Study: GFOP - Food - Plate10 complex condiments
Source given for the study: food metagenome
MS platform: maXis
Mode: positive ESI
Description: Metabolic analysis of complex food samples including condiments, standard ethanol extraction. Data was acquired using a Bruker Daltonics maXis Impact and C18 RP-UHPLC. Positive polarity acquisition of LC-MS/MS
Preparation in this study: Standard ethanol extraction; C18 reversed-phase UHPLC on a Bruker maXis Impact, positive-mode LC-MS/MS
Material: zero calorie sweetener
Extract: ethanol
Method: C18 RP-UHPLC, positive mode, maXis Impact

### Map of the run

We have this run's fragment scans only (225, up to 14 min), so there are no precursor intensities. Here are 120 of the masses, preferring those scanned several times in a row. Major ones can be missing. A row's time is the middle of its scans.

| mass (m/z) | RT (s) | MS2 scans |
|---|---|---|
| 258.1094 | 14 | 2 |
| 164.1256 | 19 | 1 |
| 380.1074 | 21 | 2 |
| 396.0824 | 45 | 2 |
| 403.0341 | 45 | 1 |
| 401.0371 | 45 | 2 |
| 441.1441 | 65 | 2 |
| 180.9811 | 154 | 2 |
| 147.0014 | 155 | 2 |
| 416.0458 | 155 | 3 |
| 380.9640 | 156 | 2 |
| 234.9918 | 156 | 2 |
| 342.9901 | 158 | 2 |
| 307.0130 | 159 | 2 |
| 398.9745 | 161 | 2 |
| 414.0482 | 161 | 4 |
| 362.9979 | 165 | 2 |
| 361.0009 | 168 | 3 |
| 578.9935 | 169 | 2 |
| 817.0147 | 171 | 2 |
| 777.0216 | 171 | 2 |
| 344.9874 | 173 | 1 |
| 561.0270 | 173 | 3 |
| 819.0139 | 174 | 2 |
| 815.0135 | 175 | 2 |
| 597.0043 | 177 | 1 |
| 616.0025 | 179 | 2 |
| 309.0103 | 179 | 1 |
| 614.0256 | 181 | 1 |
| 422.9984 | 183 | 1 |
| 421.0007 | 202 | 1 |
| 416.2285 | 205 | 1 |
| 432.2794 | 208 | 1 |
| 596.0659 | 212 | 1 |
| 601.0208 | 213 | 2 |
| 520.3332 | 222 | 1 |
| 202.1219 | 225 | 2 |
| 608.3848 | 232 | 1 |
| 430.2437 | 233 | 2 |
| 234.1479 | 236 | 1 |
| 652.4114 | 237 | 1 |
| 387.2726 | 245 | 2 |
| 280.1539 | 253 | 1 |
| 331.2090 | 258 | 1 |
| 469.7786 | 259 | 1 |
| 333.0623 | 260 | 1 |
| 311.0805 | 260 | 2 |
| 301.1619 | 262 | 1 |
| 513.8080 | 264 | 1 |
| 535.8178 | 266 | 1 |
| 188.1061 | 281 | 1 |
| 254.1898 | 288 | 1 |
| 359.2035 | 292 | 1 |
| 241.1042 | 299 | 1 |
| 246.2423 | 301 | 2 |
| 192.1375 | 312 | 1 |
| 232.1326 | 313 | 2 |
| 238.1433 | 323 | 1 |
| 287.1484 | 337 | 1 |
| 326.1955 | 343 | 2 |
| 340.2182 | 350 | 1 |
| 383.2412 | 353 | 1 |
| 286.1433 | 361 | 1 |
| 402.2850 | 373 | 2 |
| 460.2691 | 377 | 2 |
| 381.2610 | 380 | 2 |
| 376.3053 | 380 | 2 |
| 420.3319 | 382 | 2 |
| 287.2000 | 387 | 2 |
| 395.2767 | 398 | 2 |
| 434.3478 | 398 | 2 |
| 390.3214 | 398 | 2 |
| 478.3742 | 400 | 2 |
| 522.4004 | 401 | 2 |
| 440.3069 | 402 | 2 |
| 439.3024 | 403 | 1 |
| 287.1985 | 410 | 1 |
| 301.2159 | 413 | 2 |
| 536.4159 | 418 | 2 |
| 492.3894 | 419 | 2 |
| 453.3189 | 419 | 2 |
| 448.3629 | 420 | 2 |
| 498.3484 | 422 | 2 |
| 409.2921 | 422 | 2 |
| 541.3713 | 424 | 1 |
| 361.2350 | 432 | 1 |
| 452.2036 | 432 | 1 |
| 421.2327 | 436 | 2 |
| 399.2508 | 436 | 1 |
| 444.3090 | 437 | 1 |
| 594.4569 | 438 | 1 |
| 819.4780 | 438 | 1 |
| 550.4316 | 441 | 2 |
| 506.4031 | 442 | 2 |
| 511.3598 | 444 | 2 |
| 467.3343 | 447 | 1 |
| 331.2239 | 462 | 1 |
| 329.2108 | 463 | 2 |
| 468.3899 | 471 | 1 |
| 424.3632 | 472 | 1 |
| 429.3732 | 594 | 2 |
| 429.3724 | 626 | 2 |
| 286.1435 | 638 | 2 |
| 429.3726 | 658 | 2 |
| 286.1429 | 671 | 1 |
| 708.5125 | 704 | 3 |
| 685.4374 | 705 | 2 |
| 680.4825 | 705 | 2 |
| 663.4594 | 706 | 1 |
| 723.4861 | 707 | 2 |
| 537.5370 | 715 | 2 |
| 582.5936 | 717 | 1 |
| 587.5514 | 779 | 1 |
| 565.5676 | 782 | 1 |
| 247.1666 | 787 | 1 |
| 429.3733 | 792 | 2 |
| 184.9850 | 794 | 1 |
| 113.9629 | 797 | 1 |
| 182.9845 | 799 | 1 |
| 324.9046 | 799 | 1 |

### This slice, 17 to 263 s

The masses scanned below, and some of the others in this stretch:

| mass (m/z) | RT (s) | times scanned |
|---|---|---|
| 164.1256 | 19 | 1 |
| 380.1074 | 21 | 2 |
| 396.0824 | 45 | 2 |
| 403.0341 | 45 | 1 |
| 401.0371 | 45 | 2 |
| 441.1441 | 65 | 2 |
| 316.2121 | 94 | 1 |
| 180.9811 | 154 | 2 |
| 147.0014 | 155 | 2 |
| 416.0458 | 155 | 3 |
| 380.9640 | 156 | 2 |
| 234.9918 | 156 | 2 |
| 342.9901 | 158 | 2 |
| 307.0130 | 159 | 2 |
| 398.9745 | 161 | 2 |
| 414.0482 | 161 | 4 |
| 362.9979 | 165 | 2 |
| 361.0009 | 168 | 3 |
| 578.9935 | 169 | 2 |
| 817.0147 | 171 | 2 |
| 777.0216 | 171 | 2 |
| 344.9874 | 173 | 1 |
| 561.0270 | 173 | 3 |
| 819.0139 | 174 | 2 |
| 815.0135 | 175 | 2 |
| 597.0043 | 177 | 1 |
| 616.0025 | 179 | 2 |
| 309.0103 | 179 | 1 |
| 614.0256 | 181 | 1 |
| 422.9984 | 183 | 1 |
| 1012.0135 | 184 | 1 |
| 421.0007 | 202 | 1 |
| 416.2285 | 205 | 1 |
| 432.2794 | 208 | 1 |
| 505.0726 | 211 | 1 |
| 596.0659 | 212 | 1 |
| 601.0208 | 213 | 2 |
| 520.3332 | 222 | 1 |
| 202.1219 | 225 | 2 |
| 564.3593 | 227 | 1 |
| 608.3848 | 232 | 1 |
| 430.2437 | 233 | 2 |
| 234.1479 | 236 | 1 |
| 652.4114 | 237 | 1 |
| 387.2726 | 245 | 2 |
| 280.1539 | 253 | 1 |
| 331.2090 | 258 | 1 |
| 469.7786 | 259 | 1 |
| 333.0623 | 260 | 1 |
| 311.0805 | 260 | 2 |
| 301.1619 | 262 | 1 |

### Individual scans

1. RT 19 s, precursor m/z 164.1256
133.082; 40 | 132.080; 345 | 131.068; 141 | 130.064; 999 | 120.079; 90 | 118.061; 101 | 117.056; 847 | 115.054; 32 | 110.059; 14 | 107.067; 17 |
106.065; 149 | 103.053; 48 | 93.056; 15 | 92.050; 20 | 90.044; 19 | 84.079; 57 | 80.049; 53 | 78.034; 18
No formula scored well. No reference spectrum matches.

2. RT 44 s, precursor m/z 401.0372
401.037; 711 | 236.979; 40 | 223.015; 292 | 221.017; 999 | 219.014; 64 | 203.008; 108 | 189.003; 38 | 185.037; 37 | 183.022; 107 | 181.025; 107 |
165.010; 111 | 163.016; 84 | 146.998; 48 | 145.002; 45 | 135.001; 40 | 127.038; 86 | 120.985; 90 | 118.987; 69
[M+Na]+ of C12H20Cl2O9; a weak lead is OCC1OC(OC2(CCl)OC(CCl)C(O)C2O)C(O)C(O)C1O or something close to it. This ion alone may not settle the call. Confidence 0.51.
Peak assignments: m/z 118.987 C2H5ClNaO2+; m/z 127.038 C6H7O3+; m/z 145.002 C4H7ClNaO2+; m/z 146.998 C9H4Cl+; m/z 165.010 C9H6ClO+; m/z 203.008 C6H9ClNaO4+; m/z 221.017 C6H11ClNaO5+; m/z 223.015 C11H8ClO3+; m/z 401.037 C12H20Cl2NaO9+ precursor

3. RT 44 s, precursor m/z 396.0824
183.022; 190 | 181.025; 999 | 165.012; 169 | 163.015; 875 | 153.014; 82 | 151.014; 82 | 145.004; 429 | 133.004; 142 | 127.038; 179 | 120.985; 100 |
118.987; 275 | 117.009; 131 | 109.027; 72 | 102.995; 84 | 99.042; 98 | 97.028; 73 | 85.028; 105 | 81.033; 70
Elutes with scan 2, and the two masses fit one molecule, C12H20Cl2O9, as [M+Na]+ there and [M+NH4]+ here. The ion is then C12H24Cl2NO9+.
Structure candidates for C12H20Cl2O9 [M+NH4]+, most likely first: OCC1OC(CCl)(OC2OC(CO)C(Cl)C(O)C2O)C(O)C1O (17%); OCC1OC(OC2(CO)OC(CCl)C(O)C2O)C(O)C(O)C1Cl (12%); OCC1OC(OC2(CCl)OC(CO)C(O)C2O)C(Cl)C(O)C1O (9%); OCC1OC(CCl)(OC2OC(CCl)C(O)C(O)C2O)C(O)C1O (8%); OCC1OC(OC2(CCl)OC(CO)C(O)C2O)C(O)C(Cl)C1O (in silico) (3%); other (51%)
Peak assignments: m/z 81.033 C5H5O+; m/z 85.028 C4H5O2+; m/z 97.028 C5H5O2+; m/z 102.995 C4H4ClO+; m/z 109.027 C6H5O2+; m/z 117.009 C5H6ClO+; m/z 127.038 C6H7O3+; m/z 133.004 C5H6ClO2+; m/z 145.004 C6H6ClO2+; m/z 151.014 C5H8ClO3+; m/z 163.015 C6H8ClO3+; m/z 181.025 C6H10ClO4+

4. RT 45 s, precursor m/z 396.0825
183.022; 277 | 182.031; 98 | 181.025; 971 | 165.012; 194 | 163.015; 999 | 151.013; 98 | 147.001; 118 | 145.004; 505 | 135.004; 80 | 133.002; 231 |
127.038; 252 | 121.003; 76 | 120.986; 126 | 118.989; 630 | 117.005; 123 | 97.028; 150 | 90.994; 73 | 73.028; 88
Elutes with scan 2, and the two masses fit one molecule, C12H20Cl2O9, as [M+Na]+ there and [M+NH4]+ here. The ion is then C12H24Cl2NO9+.
Structure candidates for C12H20Cl2O9 [M+NH4]+, most likely first: OCC1OC(CCl)(OC2OC(CO)C(Cl)C(O)C2O)C(O)C1O (17%); OCC1OC(OC2(CO)OC(CCl)C(O)C2O)C(O)C(O)C1Cl (12%); OCC1OC(OC2(CCl)OC(CO)C(O)C2O)C(Cl)C(O)C1O (9%); OCC1OC(CCl)(OC2OC(CCl)C(O)C(O)C2O)C(O)C1O (8%); OCC1OC(OC2(CCl)OC(CO)C(O)C2O)C(O)C(Cl)C1O (in silico) (3%); other (51%)
Peak assignments: m/z 73.028 C3H5O2+; m/z 90.994 C3H4ClO+; m/z 97.028 C5H5O2+; m/z 118.989 C4H4ClO2+; m/z 127.038 C6H7O3+; m/z 145.004 C6H6ClO2+; m/z 163.015 C6H8ClO3+; m/z 181.025 C6H10ClO4+

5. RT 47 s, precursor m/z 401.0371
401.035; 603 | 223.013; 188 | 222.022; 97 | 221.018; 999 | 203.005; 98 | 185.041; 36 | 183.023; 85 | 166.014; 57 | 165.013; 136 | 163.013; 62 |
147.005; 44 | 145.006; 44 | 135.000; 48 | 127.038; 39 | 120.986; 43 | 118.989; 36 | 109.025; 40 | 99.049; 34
[M+Na]+ of C12H20Cl2O9; a weak lead is OCC1OC(OC2(CCl)OC(CCl)C(O)C2O)C(O)C(O)C1O or something close to it. Confidence 0.51. Likely class: Organooxygen compounds. This ion alone may not settle the call.
Peak assignments: m/z 135.000 C8H4Cl+; m/z 163.013 C4H9ClNaO3+; m/z 221.018 C6H11ClNaO5+; m/z 401.035 C12H20Cl2NaO9+ precursor

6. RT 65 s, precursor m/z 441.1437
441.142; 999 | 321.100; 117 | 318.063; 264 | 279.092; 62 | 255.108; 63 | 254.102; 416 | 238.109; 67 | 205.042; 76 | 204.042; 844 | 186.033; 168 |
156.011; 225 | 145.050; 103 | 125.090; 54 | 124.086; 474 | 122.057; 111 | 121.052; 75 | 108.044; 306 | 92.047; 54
Likely Cc1cc(C)nc(NS(=O)(=O)c2ccc(NC3OC(CO)C(O)C(O)C3O)cc2)n1 (C18H24N4O7S, [M+H]+). Confidence 0.76. Likely class: Benzene and substituted derivatives.
Structure candidates for C18H24N4O7S [M+H]+, most likely first: Cc1cc(C)nc(NS(=O)(=O)c2ccc(NC3OC(CO)C(O)C(O)C3O)cc2)n1 (76%); other (24%)
Peak assignments: m/z 108.044 C6H6NO+; m/z 124.086 C6H10N3+ from *Nc1nc(C)cc(C)n1; m/z 145.050 C7H5N4+; m/z 156.011 C6H6NO2S+; m/z 205.042 C10H9N2OS+; m/z 238.109 C9H20NO4S+; m/z 254.102 C12H16NO5+ from *c1ccc(NC2OC(CO)C(O)C(O)C2O)cc1; m/z 318.063 C12H16NO7S+ from *S(=O)(=O)c1ccc(NC2OC(CO)C(O)C(O)C2O)cc1; m/z 441.142 C18H25N4O7S+ precursor

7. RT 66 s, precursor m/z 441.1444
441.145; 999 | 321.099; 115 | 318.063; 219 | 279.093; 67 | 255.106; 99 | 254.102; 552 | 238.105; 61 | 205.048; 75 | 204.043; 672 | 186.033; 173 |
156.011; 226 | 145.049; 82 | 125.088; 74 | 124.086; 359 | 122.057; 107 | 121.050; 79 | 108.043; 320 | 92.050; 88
Likely Cc1cc(C)nc(NS(=O)(=O)c2ccc(NC3OC(CO)C(O)C(O)C3O)cc2)n1 (C18H24N4O7S, [M+H]+). Confidence 0.76.
Structure candidates for C18H24N4O7S [M+H]+, most likely first: Cc1cc(C)nc(NS(=O)(=O)c2ccc(NC3OC(CO)C(O)C(O)C3O)cc2)n1 (76%); other (24%)
Peak assignments: m/z 92.050 C6H6N+; m/z 108.043 C6H6NO+; m/z 121.050 C5H5N4+; m/z 124.086 C6H10N3+ from *Nc1nc(C)cc(C)n1; m/z 156.011 C6H6NO2S+; m/z 254.102 C12H16NO5+ from *c1ccc(NC2OC(CO)C(O)C(O)C2O)cc1; m/z 318.063 C12H16NO7S+ from *S(=O)(=O)c1ccc(NC2OC(CO)C(O)C(O)C2O)cc1; m/z 441.145 C18H25N4O7S+ precursor

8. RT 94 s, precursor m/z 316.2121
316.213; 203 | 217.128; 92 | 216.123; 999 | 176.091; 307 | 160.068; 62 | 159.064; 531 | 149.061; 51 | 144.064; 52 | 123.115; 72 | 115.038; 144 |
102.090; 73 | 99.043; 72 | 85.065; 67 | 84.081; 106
Tentatively COC(=O)CCC(=O)OCCN1C(C)(C)CC(O)CC1(C)C (C16H29NO5, [M+H]+). Confidence 0.65.
Structure candidates for C16H29NO5 [M+H]+, most likely first: COC(=O)CCC(=O)OCCN1C(C)(C)CC(O)CC1(C)C (65%); C=C(CC(=O)OC)OOCCN1C(C)(C)CC(O)CC1(C)C (6%); COC(=O)CCC(=O)OCCN1C(C)(C)CCC(O)C1(C)C (3%); other (26%)
Peak assignments: m/z 84.081 C5H10N+; m/z 85.065 C5H9O+; m/z 99.043 C5H7O2+; m/z 102.090 C5H12NO+; m/z 115.038 C5H7O3+; m/z 123.115 C9H15+; m/z 144.064 C6H10NO3+; m/z 159.064 C7H11O4+; m/z 176.091 C7H14NO4+; m/z 216.123 C10H18NO4+; m/z 316.213 C16H30NO5+ precursor

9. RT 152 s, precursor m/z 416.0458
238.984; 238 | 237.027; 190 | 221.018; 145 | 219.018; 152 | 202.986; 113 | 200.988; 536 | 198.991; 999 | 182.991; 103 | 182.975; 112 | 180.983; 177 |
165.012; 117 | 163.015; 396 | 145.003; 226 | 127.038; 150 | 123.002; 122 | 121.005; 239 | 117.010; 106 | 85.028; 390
Best ion formula, uncertain: C12H23Cl3NO8+. The selected precursor is its M+2 isotope peak. Confidence 0.57.

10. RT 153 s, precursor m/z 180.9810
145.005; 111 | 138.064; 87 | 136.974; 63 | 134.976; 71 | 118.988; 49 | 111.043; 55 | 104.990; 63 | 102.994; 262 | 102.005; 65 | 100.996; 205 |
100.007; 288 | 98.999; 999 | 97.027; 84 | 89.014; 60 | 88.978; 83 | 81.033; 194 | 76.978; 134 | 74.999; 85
Best ion formula, uncertain: C6H7Cl2O2+. Confidence 0.87.
Peak assignments: m/z 74.999 C3H4Cl+; m/z 76.978 C2H2ClO+; m/z 81.033 C5H5O+; m/z 88.978 C3H2ClO+; m/z 89.014 C4H6Cl+; m/z 97.027 C5H5O2+; m/z 98.999 C5H4Cl+; m/z 102.994 C4H4ClO+; m/z 111.043 C6H7O2+; m/z 118.988 C4H4ClO2+; m/z 134.976 C5H5Cl2+; m/z 145.005 C6H6ClO2+

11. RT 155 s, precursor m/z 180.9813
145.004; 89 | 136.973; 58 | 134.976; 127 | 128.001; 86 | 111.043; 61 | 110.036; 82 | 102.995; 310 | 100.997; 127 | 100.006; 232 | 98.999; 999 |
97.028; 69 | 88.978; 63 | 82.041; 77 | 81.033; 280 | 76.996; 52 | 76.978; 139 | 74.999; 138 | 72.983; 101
Best ion formula, uncertain: C6H7Cl2O2+. Confidence 0.87.
Peak assignments: m/z 72.983 C3H2Cl+; m/z 74.999 C3H4Cl+; m/z 76.978 C2H2ClO+; m/z 81.033 C5H5O+; m/z 88.978 C3H2ClO+; m/z 97.028 C5H5O2+; m/z 98.999 C5H4Cl+; m/z 102.995 C4H4ClO+; m/z 111.043 C6H7O2+; m/z 134.976 C5H5Cl2+; m/z 145.004 C6H6ClO2+

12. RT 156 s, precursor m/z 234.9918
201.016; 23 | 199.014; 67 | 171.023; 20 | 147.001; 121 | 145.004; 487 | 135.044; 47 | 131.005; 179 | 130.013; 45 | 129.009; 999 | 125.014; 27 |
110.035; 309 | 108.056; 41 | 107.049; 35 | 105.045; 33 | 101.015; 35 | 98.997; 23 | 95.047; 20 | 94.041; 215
Likely formula C9H8Cl2O3 ([M+H]+, ion C9H9Cl2O3+). Confidence 0.78.
Peak assignments: m/z 129.009 C6H6ClO+; m/z 135.044 C8H7O2+; m/z 145.004 C6H6ClO2+; m/z 199.014 C9H8ClO3+

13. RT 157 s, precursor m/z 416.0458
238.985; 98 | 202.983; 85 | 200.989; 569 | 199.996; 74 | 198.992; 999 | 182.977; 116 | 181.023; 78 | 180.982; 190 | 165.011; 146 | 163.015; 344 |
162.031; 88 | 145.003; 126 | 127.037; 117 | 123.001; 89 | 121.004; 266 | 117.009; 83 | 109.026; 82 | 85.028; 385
Best ion formula, uncertain: C12H23Cl3NO8+. The selected precursor is its M+2 isotope peak. Confidence 0.53.

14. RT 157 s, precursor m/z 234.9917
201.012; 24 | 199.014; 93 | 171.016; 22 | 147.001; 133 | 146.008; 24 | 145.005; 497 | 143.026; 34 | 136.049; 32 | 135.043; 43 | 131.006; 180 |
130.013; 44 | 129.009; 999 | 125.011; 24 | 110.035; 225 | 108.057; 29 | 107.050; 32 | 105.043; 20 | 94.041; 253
Likely formula C9H8Cl2O3 ([M+H]+, ion C9H9Cl2O3+). Confidence 0.78.
Peak assignments: m/z 129.009 C6H6ClO+; m/z 135.043 C8H7O2+; m/z 145.005 C6H6ClO2+; m/z 199.014 C9H8ClO3+

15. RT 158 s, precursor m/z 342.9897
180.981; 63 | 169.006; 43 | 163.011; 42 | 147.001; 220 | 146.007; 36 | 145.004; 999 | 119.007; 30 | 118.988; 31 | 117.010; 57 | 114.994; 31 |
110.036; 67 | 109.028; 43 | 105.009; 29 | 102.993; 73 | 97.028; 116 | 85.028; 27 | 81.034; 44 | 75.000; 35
Best ion formula, uncertain: C12H14Cl3O5+. This ion alone may not settle the call. Confidence 0.61.
Peak assignments: m/z 81.034 C5H5O+; m/z 97.028 C5H5O2+; m/z 109.028 C6H5O2+; m/z 117.010 C5H6ClO+; m/z 145.004 C6H6ClO2+; m/z 180.981 C6H7Cl2O2+

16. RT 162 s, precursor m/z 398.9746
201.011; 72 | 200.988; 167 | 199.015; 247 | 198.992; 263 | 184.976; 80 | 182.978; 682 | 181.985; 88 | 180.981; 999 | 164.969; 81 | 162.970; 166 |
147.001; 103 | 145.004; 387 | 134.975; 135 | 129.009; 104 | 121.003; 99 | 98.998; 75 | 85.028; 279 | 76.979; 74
Low-mass fragments fit 85.028 C4H5O2+. No formula scored well. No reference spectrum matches.

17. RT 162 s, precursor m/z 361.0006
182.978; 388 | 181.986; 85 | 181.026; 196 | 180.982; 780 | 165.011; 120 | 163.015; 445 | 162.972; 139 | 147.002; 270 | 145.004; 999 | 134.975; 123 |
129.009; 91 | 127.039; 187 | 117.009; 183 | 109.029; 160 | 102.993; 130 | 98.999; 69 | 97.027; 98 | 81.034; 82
Likely formula C12H15Cl3O6 ([M+H]+, ion C12H16Cl3O6+). Confidence 0.71.
Structure candidates, most likely first: Sucralose, OCC1OC(OC2(CCl)OC(CCl)C(O)C2O)C(O)C(O)C1Cl as [M+H-2H2O]+ (12%); OC1C(OC2(CCl)OC(CCl)C3OC32)OC2COC1C2Cl as [M+H]+ (10%); OCC1OC(OC2(CCl)OC(CCl)C3OC32)C(O)C(O)C1Cl as [M+H-H2O]+ (6%); other (72%)
Peak assignments: m/z 97.027 C5H5O2+; m/z 98.999 C5H4Cl+; m/z 109.029 C6H5O2+; m/z 117.009 C5H6ClO+; m/z 127.039 C6H7O3+; m/z 129.009 C6H6ClO+; m/z 134.975 C5H5Cl2+; m/z 145.004 C6H6ClO2+; m/z 163.015 C6H8ClO3+; m/z 181.026 C6H10ClO4+

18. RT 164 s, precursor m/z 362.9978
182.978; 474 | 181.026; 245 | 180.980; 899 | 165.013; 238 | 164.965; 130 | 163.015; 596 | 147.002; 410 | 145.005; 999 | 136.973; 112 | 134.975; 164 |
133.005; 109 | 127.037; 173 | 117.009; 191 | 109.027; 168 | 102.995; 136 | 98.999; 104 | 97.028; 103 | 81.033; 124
Tentative formulas, best first: C12H9N2NaO8P+ 0.17. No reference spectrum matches.

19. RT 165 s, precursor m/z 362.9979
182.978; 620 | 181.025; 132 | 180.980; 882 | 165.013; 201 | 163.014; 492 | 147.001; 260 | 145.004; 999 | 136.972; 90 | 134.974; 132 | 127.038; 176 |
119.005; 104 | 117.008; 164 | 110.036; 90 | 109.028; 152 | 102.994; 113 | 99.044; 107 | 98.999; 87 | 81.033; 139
Tentative formulas, best first: C12H9N2NaO8P+ 0.17. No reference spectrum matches.

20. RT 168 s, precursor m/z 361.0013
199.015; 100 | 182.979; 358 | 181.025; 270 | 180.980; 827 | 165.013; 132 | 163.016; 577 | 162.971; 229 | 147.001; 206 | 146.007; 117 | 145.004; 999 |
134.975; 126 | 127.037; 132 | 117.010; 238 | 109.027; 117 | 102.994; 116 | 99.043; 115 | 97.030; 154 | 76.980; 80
Likely formula C12H15Cl3O6 ([M+H]+, ion C12H16Cl3O6+). Confidence 0.71.
Structure candidates, most likely first: Sucralose, OCC1OC(OC2(CCl)OC(CCl)C(O)C2O)C(O)C(O)C1Cl as [M+H-2H2O]+ (12%); OC1C(OC2(CCl)OC(CCl)C3OC32)OC2COC1C2Cl as [M+H]+ (10%); OCC1OC(OC2(CCl)OC(CCl)C3OC32)C(O)C(O)C1Cl as [M+H-H2O]+ (6%); other (72%)
Peak assignments: m/z 76.980 C2H2ClO+; m/z 99.043 C5H7O2+; m/z 102.994 C4H4ClO+; m/z 109.027 C6H5O2+; m/z 117.010 C5H6ClO+; m/z 134.975 C5H5Cl2+; m/z 145.004 C6H6ClO2+; m/z 162.971 C6H5Cl2O+; m/z 180.980 C6H7Cl2O2+; m/z 181.025 C6H10ClO4+; m/z 199.015 C9H8ClO3+

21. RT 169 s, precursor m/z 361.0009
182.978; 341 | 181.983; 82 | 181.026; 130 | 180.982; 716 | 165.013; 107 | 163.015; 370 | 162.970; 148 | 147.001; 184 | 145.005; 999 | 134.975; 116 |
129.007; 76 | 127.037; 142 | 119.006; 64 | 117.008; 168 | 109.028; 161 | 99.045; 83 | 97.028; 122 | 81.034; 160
Likely formula C12H15Cl3O6 ([M+H]+, ion C12H16Cl3O6+). Confidence 0.70.
Structure candidates, most likely first: Sucralose, OCC1OC(OC2(CCl)OC(CCl)C(O)C2O)C(O)C(O)C1Cl as [M+H-2H2O]+ (12%); OC1C(OC2(CCl)OC(CCl)C3OC32)OC2COC1C2Cl as [M+H]+ (10%); OCC1OC(OC2(CCl)OC(CCl)C3OC32)C(O)C(O)C1Cl as [M+H-H2O]+ (6%); other (72%)
Peak assignments: m/z 81.034 C5H5O+; m/z 97.028 C5H5O2+; m/z 99.045 C5H7O2+; m/z 109.028 C6H5O2+; m/z 117.008 C5H6ClO+; m/z 127.037 C6H7O3+; m/z 134.975 C5H5Cl2+; m/z 145.005 C6H6ClO2+; m/z 162.970 C6H5Cl2O+; m/z 163.015 C6H8ClO3+; m/z 181.026 C6H10ClO4+

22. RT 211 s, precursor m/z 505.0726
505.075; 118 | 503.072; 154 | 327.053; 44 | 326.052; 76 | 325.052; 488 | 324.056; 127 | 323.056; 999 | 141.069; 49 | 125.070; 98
Tentative formulas, best first: C13H23N4O13P2+ 0.25. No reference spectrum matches.

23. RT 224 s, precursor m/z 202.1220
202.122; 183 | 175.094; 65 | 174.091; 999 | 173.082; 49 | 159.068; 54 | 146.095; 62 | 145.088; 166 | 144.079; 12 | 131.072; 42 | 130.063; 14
Tentatively 6-ethoxy-2,4-dimethylquinoline, CCOc1ccc2nc(C)cc(C)c2c1 (C13H15NO, [M+H]+). Confidence 0.53. Likely class: Quinolines and derivatives.
Structure candidates for C13H15NO [M+H]+, most likely first: 6-ethoxy-2,4-dimethylquinoline, CCOc1ccc2nc(C)cc(C)c2c1 (53%); other (47%)
Peak assignments: m/z 174.091 C11H12NO+; m/z 202.122 C13H16NO+ precursor

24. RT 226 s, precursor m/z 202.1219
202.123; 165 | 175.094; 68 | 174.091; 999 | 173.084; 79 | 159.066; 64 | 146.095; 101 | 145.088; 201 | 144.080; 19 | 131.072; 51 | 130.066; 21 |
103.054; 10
Tentatively 6-ethoxy-2,4-dimethylquinoline, CCOc1ccc2nc(C)cc(C)c2c1 (C13H15NO, [M+H]+). Confidence 0.53.
Structure candidates for C13H15NO [M+H]+, most likely first: 6-ethoxy-2,4-dimethylquinoline, CCOc1ccc2nc(C)cc(C)c2c1 (53%); other (47%)
Peak assignments: m/z 146.095 C10H12N+; m/z 174.091 C11H12NO+; m/z 202.123 C13H16NO+ precursor

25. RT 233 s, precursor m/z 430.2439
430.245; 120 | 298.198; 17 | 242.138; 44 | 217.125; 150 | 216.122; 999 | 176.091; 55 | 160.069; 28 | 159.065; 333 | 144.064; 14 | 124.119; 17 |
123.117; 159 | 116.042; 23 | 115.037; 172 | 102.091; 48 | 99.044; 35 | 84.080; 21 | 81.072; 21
Likely COC(=O)CCC(=O)OCCN1C(C)(C)CC(OC(=O)CCC(=O)OC)CC1(C)C (C21H35NO8, [M+H]+). Confidence 0.78. Likely class: Carboxylic acids and derivatives.
Structure candidates for C21H35NO8 [M+H]+, most likely first: COC(=O)CCC(=O)OCCN1C(C)(C)CC(OC(=O)CCC(=O)OC)CC1(C)C (78%); other (22%)
Peak assignments: m/z 102.091 C5H12NO+; m/z 115.037 C5H7O3+ from *C(=O)CCC(=O)OC; m/z 123.117 C9H15+; m/z 159.065 C7H11O4+ from *CCOC(=O)CCC(=O)OC; m/z 176.091 C7H14NO4+; m/z 216.122 C10H18NO4+; m/z 242.138 C12H20NO4+; m/z 430.245 C21H36NO8+ precursor

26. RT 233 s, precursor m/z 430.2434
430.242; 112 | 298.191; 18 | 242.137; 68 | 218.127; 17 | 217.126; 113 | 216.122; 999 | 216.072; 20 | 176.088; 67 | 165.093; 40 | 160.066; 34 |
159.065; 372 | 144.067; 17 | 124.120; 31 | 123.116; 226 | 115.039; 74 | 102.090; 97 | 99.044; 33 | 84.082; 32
Likely COC(=O)CCC(=O)OCCN1C(C)(C)CC(OC(=O)CCC(=O)OC)CC1(C)C (C21H35NO8, [M+H]+). Confidence 0.78.
Structure candidates for C21H35NO8 [M+H]+, most likely first: COC(=O)CCC(=O)OCCN1C(C)(C)CC(OC(=O)CCC(=O)OC)CC1(C)C (78%); other (22%)
Peak assignments: m/z 102.090 C5H12NO+; m/z 115.039 C5H7O3+ from *C(=O)CCC(=O)OC; m/z 123.116 C9H15+; m/z 159.065 C7H11O4+ from *CCOC(=O)CCC(=O)OC; m/z 216.122 C10H18NO4+; m/z 242.137 C12H20NO4+; m/z 430.242 C21H36NO8+ precursor

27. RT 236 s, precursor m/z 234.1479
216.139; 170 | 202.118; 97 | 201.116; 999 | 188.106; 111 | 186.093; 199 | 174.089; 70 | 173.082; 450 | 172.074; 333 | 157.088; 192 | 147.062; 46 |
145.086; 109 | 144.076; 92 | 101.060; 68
Ion formula C14H20NO2+; adduct and structure open. This ion alone may not settle the call.

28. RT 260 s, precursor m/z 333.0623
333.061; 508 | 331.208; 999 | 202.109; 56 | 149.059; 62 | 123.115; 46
Ion formula C12H14N4NaO4S+; adduct and structure open. This ion alone may not settle the call. Much of the strong signal is not assigned to this ion.

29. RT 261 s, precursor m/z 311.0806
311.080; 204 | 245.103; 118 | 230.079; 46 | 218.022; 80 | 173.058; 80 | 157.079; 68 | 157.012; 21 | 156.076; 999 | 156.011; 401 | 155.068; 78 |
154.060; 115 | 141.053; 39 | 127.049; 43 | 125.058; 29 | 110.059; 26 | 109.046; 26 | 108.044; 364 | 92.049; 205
Likely Sulfadimethoxine, COc1cc(NS(=O)(=O)c2ccc(N)cc2)nc(OC)n1 (C12H14N4O4S, [M+H]+). Confidence 0.79.
Structure candidates for C12H14N4O4S [M+H]+, most likely first: Sulfadimethoxine, COc1cc(NS(=O)(=O)c2ccc(N)cc2)nc(OC)n1 (79%); sulphamoprine, COc1cc(OC)nc(NS(=O)(=O)c2ccc(N)cc2)n1 (9%); Sulfadoxine, COc1ncnc(NS(=O)(=O)c2ccc(N)cc2)c1OC (5%); other (7%)
Peak assignments: m/z 92.049 C6H6N+ from *c1ccc(N)cc1; m/z 108.044 C6H6NO+; m/z 127.049 C5H7N2O2+; m/z 154.060 C6H8N3O2+ from *Nc1cc(OC)nc(OC)n1; m/z 156.011 C6H6NO2S+ from *S(=O)(=O)c1ccc(N)cc1; m/z 156.076 C6H10N3O2+ from *Nc1cc(OC)nc(OC)n1; m/z 218.022 C6H8N3O4S+ from *S(=O)(=O)Nc1cc(OC)nc(OC)n1; m/z 245.103 C12H13N4O2+; m/z 311.080 C12H15N4O4S+ precursor

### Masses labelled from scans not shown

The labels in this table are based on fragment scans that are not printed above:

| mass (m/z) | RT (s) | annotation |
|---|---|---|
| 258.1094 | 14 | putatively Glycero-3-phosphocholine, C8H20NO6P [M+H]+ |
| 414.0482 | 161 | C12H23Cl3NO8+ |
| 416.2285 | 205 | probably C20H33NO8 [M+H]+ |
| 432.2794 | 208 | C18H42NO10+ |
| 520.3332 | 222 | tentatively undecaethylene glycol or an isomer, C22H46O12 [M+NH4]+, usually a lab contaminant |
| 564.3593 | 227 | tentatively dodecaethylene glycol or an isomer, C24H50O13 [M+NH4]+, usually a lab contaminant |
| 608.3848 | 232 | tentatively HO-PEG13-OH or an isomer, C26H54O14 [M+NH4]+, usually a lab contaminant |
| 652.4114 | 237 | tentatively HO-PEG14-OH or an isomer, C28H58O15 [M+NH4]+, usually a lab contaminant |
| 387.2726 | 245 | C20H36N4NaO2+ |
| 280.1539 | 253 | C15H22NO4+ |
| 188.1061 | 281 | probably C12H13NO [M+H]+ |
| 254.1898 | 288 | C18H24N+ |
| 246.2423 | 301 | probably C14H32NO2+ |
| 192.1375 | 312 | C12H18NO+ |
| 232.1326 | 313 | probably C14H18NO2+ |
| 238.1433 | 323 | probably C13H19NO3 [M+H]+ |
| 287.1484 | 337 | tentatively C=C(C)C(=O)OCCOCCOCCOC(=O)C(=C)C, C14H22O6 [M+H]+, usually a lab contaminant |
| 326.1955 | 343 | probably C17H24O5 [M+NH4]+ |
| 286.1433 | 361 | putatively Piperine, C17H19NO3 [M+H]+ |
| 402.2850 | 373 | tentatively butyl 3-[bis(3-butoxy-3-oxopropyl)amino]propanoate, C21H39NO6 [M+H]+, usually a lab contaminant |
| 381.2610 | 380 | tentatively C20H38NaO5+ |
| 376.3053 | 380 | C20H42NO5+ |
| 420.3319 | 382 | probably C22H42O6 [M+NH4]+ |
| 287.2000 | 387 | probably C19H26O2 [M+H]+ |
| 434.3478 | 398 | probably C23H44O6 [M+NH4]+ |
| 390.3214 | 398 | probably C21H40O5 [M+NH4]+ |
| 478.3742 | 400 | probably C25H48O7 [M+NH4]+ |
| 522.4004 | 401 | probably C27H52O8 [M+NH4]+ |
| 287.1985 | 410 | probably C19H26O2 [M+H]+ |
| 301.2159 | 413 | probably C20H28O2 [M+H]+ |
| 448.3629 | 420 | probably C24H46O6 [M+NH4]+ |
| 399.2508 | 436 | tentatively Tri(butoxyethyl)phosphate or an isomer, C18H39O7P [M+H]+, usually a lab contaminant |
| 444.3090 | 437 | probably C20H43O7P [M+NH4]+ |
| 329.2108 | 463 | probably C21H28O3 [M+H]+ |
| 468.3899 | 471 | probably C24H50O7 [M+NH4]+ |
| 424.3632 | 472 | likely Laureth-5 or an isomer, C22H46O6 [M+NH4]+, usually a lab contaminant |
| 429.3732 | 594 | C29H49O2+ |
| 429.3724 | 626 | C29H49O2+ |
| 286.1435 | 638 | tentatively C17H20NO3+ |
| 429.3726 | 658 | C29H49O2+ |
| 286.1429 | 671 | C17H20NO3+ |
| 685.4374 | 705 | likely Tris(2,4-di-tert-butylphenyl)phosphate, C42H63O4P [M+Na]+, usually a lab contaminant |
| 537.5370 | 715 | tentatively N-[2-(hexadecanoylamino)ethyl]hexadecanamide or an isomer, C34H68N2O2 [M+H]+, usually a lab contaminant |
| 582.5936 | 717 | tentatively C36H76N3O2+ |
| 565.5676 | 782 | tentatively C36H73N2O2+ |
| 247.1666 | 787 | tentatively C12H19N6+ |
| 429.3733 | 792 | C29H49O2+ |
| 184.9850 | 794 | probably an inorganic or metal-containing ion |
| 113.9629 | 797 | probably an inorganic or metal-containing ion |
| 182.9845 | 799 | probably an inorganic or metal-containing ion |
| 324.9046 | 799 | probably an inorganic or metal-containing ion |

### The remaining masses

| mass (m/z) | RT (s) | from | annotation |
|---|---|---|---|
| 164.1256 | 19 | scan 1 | unknown |
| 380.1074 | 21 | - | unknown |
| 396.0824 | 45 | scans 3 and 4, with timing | probably [M+NH4]+ of the molecule that gives 401.0371 (tentatively OCC1OC(OC2(CCl)OC(CCl)C(O)C2O)C(O)C(O)C1O or an isomer) |
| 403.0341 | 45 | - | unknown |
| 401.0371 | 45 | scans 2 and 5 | tentatively OCC1OC(OC2(CCl)OC(CCl)C(O)C2O)C(O)C(O)C1O or an isomer, C12H20Cl2O9 [M+Na]+ |
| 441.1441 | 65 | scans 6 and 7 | likely Cc1cc(C)nc(NS(=O)(=O)c2ccc(NC3OC(CO)C(O)C(O)C3O)cc2)n1, C18H24N4O7S [M+H]+ |
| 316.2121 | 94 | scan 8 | tentatively COC(=O)CCC(=O)OCCN1C(C)(C)CC(O)CC1(C)C, C16H29NO5 [M+H]+, usually a lab contaminant |
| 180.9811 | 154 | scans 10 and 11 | tentatively C6H7Cl2O2+ |
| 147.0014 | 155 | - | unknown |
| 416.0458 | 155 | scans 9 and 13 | perhaps an isotope peak of C12H23Cl3NO8+ |
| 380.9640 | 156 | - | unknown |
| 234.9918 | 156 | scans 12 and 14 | probably C9H8Cl2O3 [M+H]+ |
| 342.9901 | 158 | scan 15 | tentatively C12H14Cl3O5+ |
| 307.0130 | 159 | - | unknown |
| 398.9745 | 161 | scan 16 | unknown |
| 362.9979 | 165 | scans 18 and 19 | unknown |
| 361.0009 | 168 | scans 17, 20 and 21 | probably C12H15Cl3O6 [M+H]+ |
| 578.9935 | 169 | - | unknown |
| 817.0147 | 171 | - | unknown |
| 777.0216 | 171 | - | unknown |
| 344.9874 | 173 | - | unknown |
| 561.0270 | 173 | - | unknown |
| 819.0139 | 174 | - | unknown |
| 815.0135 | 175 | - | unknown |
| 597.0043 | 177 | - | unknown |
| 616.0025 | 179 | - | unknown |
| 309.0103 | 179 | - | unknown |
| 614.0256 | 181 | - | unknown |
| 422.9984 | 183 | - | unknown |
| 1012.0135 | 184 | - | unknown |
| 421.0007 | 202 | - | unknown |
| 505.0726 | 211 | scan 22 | unknown |
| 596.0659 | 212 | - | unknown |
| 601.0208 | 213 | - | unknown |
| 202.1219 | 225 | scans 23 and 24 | tentatively 6-ethoxy-2,4-dimethylquinoline, C13H15NO [M+H]+ |
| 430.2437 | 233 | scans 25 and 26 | likely COC(=O)CCC(=O)OCCN1C(C)(C)CC(OC(=O)CCC(=O)OC)CC1(C)C, C21H35NO8 [M+H]+, usually a lab contaminant |
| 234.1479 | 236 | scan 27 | probably C14H20NO2+ |
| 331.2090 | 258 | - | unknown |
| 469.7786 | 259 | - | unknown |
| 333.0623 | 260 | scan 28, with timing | probably [M+Na]+ of the molecule that gives 311.0805 (likely Sulfadimethoxine), often an added standard |
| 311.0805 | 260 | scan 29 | likely Sulfadimethoxine, C12H14N4O4S [M+H]+, often an added standard |
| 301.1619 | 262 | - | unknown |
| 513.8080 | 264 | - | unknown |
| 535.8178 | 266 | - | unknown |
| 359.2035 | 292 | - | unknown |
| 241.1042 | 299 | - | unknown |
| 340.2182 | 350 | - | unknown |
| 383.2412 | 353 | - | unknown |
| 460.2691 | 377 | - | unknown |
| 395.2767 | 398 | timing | probably [M+Na]+ of the molecule that gives 390.3214 (C21H40O5) |
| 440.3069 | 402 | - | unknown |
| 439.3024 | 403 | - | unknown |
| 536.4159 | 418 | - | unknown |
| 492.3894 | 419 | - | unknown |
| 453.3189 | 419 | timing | probably [M+Na]+ of the molecule that gives 448.3629 (C24H46O6) |
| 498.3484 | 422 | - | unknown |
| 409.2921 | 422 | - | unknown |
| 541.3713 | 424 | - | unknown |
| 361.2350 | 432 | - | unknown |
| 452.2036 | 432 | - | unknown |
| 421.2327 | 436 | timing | probably [M+Na]+ of the molecule that gives 399.2508 (tentatively Tri(butoxyethyl)phosphate or an isomer), usually a lab contaminant |
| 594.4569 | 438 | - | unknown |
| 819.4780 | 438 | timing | probably [2M+Na]+ of the molecule that gives 399.2508 (tentatively Tri(butoxyethyl)phosphate or an isomer), usually a lab contaminant |
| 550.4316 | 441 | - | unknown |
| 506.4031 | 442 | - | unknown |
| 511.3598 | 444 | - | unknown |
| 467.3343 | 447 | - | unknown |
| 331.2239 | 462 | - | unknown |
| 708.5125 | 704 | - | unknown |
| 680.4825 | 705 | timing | probably [M+NH4]+ of the molecule that gives 685.4374 (likely Tris(2,4-di-tert-butylphenyl)phosphate), usually a lab contaminant |
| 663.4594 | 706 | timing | probably [M+H]+ of the molecule that gives 685.4374 (likely Tris(2,4-di-tert-butylphenyl)phosphate), usually a lab contaminant |
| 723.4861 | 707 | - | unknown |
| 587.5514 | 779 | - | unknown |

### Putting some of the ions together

- At 45 s, 2 masses probably come from one molecule, tentatively OCC1OC(OC2(CCl)OC(CCl)C(O)C2O)C(O)C(O)C1O or an isomer (C12H20Cl2O9): 401.0371 [M+Na]+ and 396.0824 [M+NH4]+.
- At 260 s, 2 masses probably come from one molecule, likely Sulfadimethoxine (C12H14N4O4S), often an added standard: 311.0805 [M+H]+ and 333.0623 [M+Na]+.
- At 398 s, 2 masses probably come from one molecule, C21H40O5: 390.3214 [M+NH4]+ and 395.2767 [M+Na]+.
- At 420 s, 2 masses probably come from one molecule, C24H46O6: 448.3629 [M+NH4]+ and 453.3189 [M+Na]+.
- At 436 s, 3 masses probably come from one molecule, tentatively Tri(butoxyethyl)phosphate or an isomer (C18H39O7P), usually a lab contaminant: 399.2508 [M+H]+, 421.2327 [M+Na]+ and 819.4780 [2M+Na]+.
- At 705 s, 3 masses probably come from one molecule, likely Tris(2,4-di-tert-butylphenyl)phosphate (C42H63O4P), usually a lab contaminant: 685.4374 [M+Na]+, 663.4594 [M+H]+ and 680.4825 [M+NH4]+.